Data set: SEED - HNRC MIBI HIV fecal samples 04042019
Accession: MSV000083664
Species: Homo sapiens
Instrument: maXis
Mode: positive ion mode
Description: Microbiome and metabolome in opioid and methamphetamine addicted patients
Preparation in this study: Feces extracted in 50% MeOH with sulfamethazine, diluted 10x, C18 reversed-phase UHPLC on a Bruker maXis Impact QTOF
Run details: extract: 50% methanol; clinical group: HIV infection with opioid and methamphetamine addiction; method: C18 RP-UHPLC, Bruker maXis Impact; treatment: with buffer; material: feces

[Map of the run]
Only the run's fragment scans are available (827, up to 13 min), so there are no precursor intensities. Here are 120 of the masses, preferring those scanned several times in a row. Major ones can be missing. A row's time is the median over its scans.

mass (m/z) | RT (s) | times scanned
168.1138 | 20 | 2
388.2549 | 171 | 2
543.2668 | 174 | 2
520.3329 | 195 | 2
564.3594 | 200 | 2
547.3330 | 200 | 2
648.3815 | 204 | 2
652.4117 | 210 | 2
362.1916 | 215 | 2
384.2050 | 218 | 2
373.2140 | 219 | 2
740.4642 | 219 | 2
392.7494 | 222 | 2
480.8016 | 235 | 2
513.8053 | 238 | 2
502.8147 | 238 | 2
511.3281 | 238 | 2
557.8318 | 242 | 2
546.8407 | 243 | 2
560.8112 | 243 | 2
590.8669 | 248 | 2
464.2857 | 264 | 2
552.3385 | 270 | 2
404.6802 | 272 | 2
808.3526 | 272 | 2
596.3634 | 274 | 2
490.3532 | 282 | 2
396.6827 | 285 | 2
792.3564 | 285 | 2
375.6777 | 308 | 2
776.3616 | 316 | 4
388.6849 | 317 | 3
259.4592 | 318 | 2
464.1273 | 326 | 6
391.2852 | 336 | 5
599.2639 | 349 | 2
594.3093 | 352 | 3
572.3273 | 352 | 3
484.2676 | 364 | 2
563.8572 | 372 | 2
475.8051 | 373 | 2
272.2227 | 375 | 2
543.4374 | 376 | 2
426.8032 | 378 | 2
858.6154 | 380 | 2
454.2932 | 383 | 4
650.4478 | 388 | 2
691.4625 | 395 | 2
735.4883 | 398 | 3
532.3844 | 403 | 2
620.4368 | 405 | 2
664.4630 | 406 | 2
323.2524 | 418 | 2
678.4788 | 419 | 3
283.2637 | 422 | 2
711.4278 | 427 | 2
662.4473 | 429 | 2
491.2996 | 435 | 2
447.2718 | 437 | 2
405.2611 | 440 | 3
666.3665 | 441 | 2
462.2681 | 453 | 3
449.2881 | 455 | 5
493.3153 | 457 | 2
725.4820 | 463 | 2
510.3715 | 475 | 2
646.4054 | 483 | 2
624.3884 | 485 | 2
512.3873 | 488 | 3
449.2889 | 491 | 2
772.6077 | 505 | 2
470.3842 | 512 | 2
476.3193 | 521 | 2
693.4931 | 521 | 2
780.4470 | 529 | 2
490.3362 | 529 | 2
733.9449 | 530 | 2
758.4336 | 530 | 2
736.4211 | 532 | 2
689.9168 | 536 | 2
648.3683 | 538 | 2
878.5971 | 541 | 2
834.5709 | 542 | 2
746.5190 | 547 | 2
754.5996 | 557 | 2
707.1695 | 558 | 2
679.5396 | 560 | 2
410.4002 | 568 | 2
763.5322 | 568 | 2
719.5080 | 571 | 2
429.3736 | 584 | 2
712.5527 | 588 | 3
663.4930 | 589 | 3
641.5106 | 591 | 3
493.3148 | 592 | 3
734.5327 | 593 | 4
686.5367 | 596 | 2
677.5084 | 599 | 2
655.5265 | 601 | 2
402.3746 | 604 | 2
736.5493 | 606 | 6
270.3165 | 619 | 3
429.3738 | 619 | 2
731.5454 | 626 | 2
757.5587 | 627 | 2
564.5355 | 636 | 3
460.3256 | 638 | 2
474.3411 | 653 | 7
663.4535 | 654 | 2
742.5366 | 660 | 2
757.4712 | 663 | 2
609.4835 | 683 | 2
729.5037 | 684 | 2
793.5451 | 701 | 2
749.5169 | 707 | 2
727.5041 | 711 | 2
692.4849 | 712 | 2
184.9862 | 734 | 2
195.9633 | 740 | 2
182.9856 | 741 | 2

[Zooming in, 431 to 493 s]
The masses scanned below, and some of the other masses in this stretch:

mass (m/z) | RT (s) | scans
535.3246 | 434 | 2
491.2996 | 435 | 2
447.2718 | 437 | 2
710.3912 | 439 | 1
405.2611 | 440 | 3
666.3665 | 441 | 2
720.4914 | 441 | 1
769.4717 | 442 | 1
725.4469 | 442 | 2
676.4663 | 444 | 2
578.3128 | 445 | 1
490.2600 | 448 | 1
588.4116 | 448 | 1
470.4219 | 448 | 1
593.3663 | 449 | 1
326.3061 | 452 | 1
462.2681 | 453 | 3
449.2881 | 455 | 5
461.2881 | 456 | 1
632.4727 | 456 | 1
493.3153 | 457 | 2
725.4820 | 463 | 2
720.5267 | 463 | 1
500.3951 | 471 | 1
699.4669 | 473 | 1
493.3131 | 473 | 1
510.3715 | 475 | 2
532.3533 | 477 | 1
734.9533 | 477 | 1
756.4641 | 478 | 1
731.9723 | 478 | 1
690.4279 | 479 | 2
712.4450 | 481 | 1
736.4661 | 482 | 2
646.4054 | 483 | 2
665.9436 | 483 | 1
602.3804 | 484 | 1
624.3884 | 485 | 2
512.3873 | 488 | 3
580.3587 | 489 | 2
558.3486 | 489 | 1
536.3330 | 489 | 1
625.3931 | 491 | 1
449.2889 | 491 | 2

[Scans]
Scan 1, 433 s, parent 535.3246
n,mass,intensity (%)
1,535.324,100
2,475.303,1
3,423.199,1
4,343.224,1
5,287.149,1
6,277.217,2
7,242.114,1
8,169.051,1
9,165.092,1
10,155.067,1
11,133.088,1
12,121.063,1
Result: Tentative composition C28H48NaO8+. A better scan would help confirm this. Confidence 0.82.
Annotated peaks: 121.063 C6H10NaO+; 165.092 C10H13O2+; 169.051 C8H9O4+; 277.217 C18H29O2+; 423.199 C20H32NaO8+ (loss of C8H16); 475.303 C26H44NaO6+ (loss of C2H4O2); 535.324 C28H48NaO8+ precursor

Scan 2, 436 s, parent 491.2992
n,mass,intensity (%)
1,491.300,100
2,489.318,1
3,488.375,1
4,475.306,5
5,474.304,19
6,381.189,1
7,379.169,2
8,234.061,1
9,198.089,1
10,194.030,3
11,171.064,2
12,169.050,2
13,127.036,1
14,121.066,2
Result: Tentative composition C26H44NaO7+. A better scan would help confirm this.

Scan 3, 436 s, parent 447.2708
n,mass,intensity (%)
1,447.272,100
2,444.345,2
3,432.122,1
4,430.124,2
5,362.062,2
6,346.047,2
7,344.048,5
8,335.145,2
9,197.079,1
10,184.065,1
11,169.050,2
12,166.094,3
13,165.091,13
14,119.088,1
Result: Tentative composition C24H40NaO6+. A better scan would help confirm this.

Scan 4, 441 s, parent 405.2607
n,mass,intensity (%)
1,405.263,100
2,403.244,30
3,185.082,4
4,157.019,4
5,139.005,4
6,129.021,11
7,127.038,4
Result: Tentative composition C22H38NaO5+. Another ion of the same compound would help confirm this.

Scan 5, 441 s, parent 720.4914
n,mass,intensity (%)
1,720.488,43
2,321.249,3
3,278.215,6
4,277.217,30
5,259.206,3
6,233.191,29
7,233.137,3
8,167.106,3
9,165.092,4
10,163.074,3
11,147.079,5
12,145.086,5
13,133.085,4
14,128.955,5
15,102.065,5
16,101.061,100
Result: Likely formula C37H66O12 ([M+NH4]+, ion C37H70NO12+). Confidence 0.99.
Annotated peaks: 101.061 C5H9O2+; 145.086 C7H13O3+; 165.092 C10H13O2+; 233.191 C16H25O+; 277.217 C18H29O2+; 720.488 C37H70NO12+ precursor
Candidates for C37H66O12 [M+NH4]+, with the chance of each: 0.16 CCCCCCCCc1ccc(OCCOCCOCCOCCOCCOCCOCCOCCOCCOCCOC(=O)CC)cc1 (in silico); 0.06 CCC(=O)OCCOCCOCCOCCOCCOCCOCCOCCOCCOCCOc1ccc(C(C)(C)CC(C)(C)C)cc1 (in silico); 0.05 CCCCCCCCc1ccc(OCCOCCOCCOCCOCCOCCOCCOCCOCCOCCC(=O)OCC)cc1; 0.73 not listed

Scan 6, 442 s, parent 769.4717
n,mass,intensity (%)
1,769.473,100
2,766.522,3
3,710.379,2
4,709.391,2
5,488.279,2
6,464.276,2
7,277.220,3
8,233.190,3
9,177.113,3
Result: Likely formula C39H70O13 ([M+Na]+, ion C39H70NaO13+). Another ion of the same compound would help confirm this. Confidence 0.91.
Annotated peaks: 177.113 C8H17O4+; 233.190 C14H26NaO+; 464.276 C24H41NaO7+•; 769.473 C39H70NaO13+ precursor

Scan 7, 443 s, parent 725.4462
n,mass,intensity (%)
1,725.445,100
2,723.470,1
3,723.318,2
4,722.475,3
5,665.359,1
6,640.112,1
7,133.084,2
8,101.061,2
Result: Appears at about the same time as scan 5, and together they fit one molecule, C37H66O12, as [M+NH4]+ there and [M+Na]+ here. The ion is then C37H66NaO12+.

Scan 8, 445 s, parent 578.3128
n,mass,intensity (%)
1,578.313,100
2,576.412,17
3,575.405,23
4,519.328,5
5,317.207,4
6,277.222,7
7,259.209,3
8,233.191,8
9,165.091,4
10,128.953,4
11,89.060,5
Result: Tentative composition C29H49NNaO7S+. Another ion of the same compound would help confirm this.

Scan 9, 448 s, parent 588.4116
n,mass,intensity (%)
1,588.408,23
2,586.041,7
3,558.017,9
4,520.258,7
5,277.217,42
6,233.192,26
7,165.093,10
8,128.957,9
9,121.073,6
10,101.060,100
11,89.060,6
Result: Likely formula C31H54O9 ([M+NH4]+, ion C31H58NO9+). Confidence 0.96.
Annotated peaks: 101.060 C5H9O2+; 233.192 C16H25O+; 277.217 C18H29O2+; 588.408 C31H58NO9+ precursor
Candidates for C31H54O9 [M+NH4]+, with the chance of each: 0.18 CCCCCCCCc1ccc(OCCOCCOCCOCCOCCOCCOCCOC(=O)CC)cc1 (in silico); 0.05 CCCCCCCCc1ccc(OCCOCCOCCOCCOCCOCCOCCC(=O)OCC)cc1; 0.03 CCC(=O)OCCOCCOCCOCCOCCOCCOCCOc1ccc(C(C)(C)CC(C)(C)C)cc1 (in silico); 0.74 not listed

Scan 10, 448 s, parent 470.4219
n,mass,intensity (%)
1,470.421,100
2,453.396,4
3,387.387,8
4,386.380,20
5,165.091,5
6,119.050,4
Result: The ion is C28H56NO4+. Confidence 0.93.
Annotated peaks: 119.050 C8H7O+; 165.091 C10H13O2+; 386.380 C27H48N+; 387.387 C27H49N+•; 453.396 C28H53O4+ (loss of NH3); 470.421 C28H56NO4+ precursor

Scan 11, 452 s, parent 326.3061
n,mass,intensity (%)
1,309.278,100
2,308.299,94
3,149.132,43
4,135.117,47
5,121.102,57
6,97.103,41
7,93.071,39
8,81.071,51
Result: The ion is C20H40NO2+. A better scan would help confirm this.

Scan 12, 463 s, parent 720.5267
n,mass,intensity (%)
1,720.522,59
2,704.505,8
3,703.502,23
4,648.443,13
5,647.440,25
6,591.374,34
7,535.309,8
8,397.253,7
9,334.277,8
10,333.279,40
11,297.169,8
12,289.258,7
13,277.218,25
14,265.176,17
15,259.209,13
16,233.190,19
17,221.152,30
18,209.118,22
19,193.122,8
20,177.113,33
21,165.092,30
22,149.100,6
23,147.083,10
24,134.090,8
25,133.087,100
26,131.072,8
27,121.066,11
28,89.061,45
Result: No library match. Formula: undetermined. Mass differences fit NH3 to 703.502. Low-mass fragments fit 131.072 C6H11O3+, 121.066 C8H9O+.

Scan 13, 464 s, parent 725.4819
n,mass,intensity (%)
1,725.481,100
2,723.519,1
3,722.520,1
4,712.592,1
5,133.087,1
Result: The ion is C38H70NaO11+. Another ion of the same compound would help confirm this.

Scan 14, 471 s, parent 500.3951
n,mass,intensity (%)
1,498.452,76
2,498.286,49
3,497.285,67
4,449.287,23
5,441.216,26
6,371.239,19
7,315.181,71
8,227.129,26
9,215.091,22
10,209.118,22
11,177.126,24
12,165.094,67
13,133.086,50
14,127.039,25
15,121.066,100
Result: The ion is C28H54NO6+. A better scan would help confirm this.

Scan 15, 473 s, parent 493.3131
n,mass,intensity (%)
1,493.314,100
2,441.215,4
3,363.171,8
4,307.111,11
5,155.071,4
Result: Tentative composition C26H46NaO7+. Another ion of the same compound would help confirm this.

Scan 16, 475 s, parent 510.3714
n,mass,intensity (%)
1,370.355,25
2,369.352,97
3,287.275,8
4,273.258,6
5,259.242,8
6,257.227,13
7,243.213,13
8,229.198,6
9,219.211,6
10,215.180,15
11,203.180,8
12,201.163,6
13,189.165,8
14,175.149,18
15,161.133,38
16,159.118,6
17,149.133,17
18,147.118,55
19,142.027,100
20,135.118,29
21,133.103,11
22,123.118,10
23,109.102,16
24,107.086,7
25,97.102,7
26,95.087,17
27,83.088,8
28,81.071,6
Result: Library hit: CC(C)CCCC(C)C1CCC2C3CC=C4CC(OP(=O)(O)OCCN)CCC4(C)C3CCC12C; C29H52NO4P; [M+H]+.
Annotated peaks: 81.071 C6H9+; 97.102 C7H13+; 107.086 C8H11+; 109.102 C8H13+; 123.118 C9H15+; 135.118 C10H15+; 142.027 C2H9NO4P+; 147.118 C11H15+; 149.133 C11H17+; 159.118 C12H15+; 161.133 C12H17+; 175.149 C13H19+; 189.165 C14H21+; 203.180 C15H23+; 215.180 C16H23+; 219.211 C16H27+; 257.227 C19H29+; 273.258 C20H33+; 287.275 C21H35+; 369.352 C27H45+ (loss of C2H8NO4P)

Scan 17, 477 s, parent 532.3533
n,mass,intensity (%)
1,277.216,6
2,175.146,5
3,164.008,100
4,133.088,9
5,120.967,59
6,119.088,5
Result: Elutes with scan 16, and together they fit one molecule, C29H52NO4P, as [M+H]+ there and [M+Na]+ here. [M+Na]+ of C29H52NO4P, probably CC(C)CCCC(C)C1CCC2C3CC=C4CC(OP(=O)(O)OCCN)CCC4(C)C3CCC12C. Confidence 0.83. Likely class: Steroids and steroid derivatives.
Annotated peaks: 164.008 C2H8NNaO4P+
Candidates for C29H52NO4P [M+Na]+, with the chance of each: 0.83 CC(C)CCCC(C)C1CCC2C3CC=C4CC(OP(=O)(O)OCCN)CCC4(C)C3CCC12C; 0.17 not listed

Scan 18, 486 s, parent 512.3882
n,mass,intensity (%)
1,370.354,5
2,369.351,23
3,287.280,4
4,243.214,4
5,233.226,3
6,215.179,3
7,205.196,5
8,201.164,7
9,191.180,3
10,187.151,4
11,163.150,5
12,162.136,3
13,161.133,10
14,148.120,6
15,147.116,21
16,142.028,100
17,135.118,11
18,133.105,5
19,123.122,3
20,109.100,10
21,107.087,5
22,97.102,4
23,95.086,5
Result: Likely formula C29H54NO4P ([M+H]+, ion C29H55NO4P+). Confidence 0.78. Likely class: Steroids and steroid derivatives.
Annotated peaks: 95.086 C7H11+; 97.102 C7H13+; 107.087 C8H11+; 135.118 C10H15+; 142.028 C2H9NO4P+; 161.133 C12H17+; 163.150 C12H19+; 201.164 C15H21+; 205.196 C15H25+
Candidates for C29H54NO4P [M+H]+, with the chance of each: 0.16 CC(C)CCCC(C)C1CCC2C3CCC4CC(OP(=O)(O)OCCN)CCC4(C)C3CCC12C (in silico); 0.84 not listed

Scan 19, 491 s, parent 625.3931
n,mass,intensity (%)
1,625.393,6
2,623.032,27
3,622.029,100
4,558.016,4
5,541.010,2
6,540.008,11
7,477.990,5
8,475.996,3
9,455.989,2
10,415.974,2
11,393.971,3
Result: Tentative composition C32H58NaO10+. Another ion of the same compound would help confirm this. Much of the strong signal is not assigned to this ion.

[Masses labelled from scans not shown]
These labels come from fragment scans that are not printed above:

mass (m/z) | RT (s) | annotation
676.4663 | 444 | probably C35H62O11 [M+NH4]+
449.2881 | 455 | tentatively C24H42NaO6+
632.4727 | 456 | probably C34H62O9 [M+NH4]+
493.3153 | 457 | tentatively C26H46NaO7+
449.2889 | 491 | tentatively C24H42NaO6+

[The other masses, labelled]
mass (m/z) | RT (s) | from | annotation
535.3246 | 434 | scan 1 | tentatively C28H48NaO8+
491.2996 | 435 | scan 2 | tentatively C26H44NaO7+
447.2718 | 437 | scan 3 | tentatively C24H40NaO6+
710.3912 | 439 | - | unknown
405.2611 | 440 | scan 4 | tentatively C22H38NaO5+
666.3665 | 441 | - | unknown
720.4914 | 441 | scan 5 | probably C37H66O12 [M+NH4]+
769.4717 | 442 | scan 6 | probably C39H70O13 [M+Na]+
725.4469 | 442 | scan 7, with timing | probably [M+Na]+ of the molecule that gives 720.4914 (C37H66O12)
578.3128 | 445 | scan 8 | tentatively C29H49NNaO7S+
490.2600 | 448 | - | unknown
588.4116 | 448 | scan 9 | probably C31H54O9 [M+NH4]+
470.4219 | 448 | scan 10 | C28H56NO4+
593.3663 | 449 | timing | probably [M+Na]+ of the molecule that gives 588.4116 (C31H54O9)
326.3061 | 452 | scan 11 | probably C20H40NO2+
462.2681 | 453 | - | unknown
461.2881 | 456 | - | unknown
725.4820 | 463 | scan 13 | probably C38H70NaO11+
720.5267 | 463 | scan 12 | unknown
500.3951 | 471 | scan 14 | probably C28H54NO6+
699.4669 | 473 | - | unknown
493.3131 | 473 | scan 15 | tentatively C26H46NaO7+
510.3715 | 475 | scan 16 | putatively CC(C)CCCC(C)C1CCC2C3CC=C4CC(OP(=O)(O)OCCN)CCC4(C)C3CCC12C, C29H52NO4P [M+H]+
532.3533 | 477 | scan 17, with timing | probably [M+Na]+ of the molecule that gives 510.3715 (C29H52NO4P)
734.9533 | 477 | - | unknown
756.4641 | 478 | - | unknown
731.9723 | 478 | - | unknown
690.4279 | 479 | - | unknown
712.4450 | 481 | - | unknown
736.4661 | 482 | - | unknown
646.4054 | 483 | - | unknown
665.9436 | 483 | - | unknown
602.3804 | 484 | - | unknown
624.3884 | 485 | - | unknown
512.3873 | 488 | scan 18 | probably C29H54NO4P [M+H]+
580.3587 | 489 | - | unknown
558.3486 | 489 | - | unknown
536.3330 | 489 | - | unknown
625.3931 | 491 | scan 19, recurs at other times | tentatively C32H58NaO10+ (the spectrum may be mixed) (perhaps background, or a peak's tail)

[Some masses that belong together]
- At 441 s, 2 masses probably come from one molecule, C37H66O12: 720.4914 [M+NH4]+ and 725.4469 [M+Na]+.
- At 448 s, 2 masses probably come from one molecule, C31H54O9: 588.4116 [M+NH4]+ and 593.3663 [M+Na]+.
- At 475 s, 2 masses probably come from one molecule, putatively CC(C)CCCC(C)C1CCC2C3CC=C4CC(OP(=O)(O)OCCN)CCC4(C)C3CCC12C (C29H52NO4P): 510.3715 [M+H]+ and 532.3533 [M+Na]+.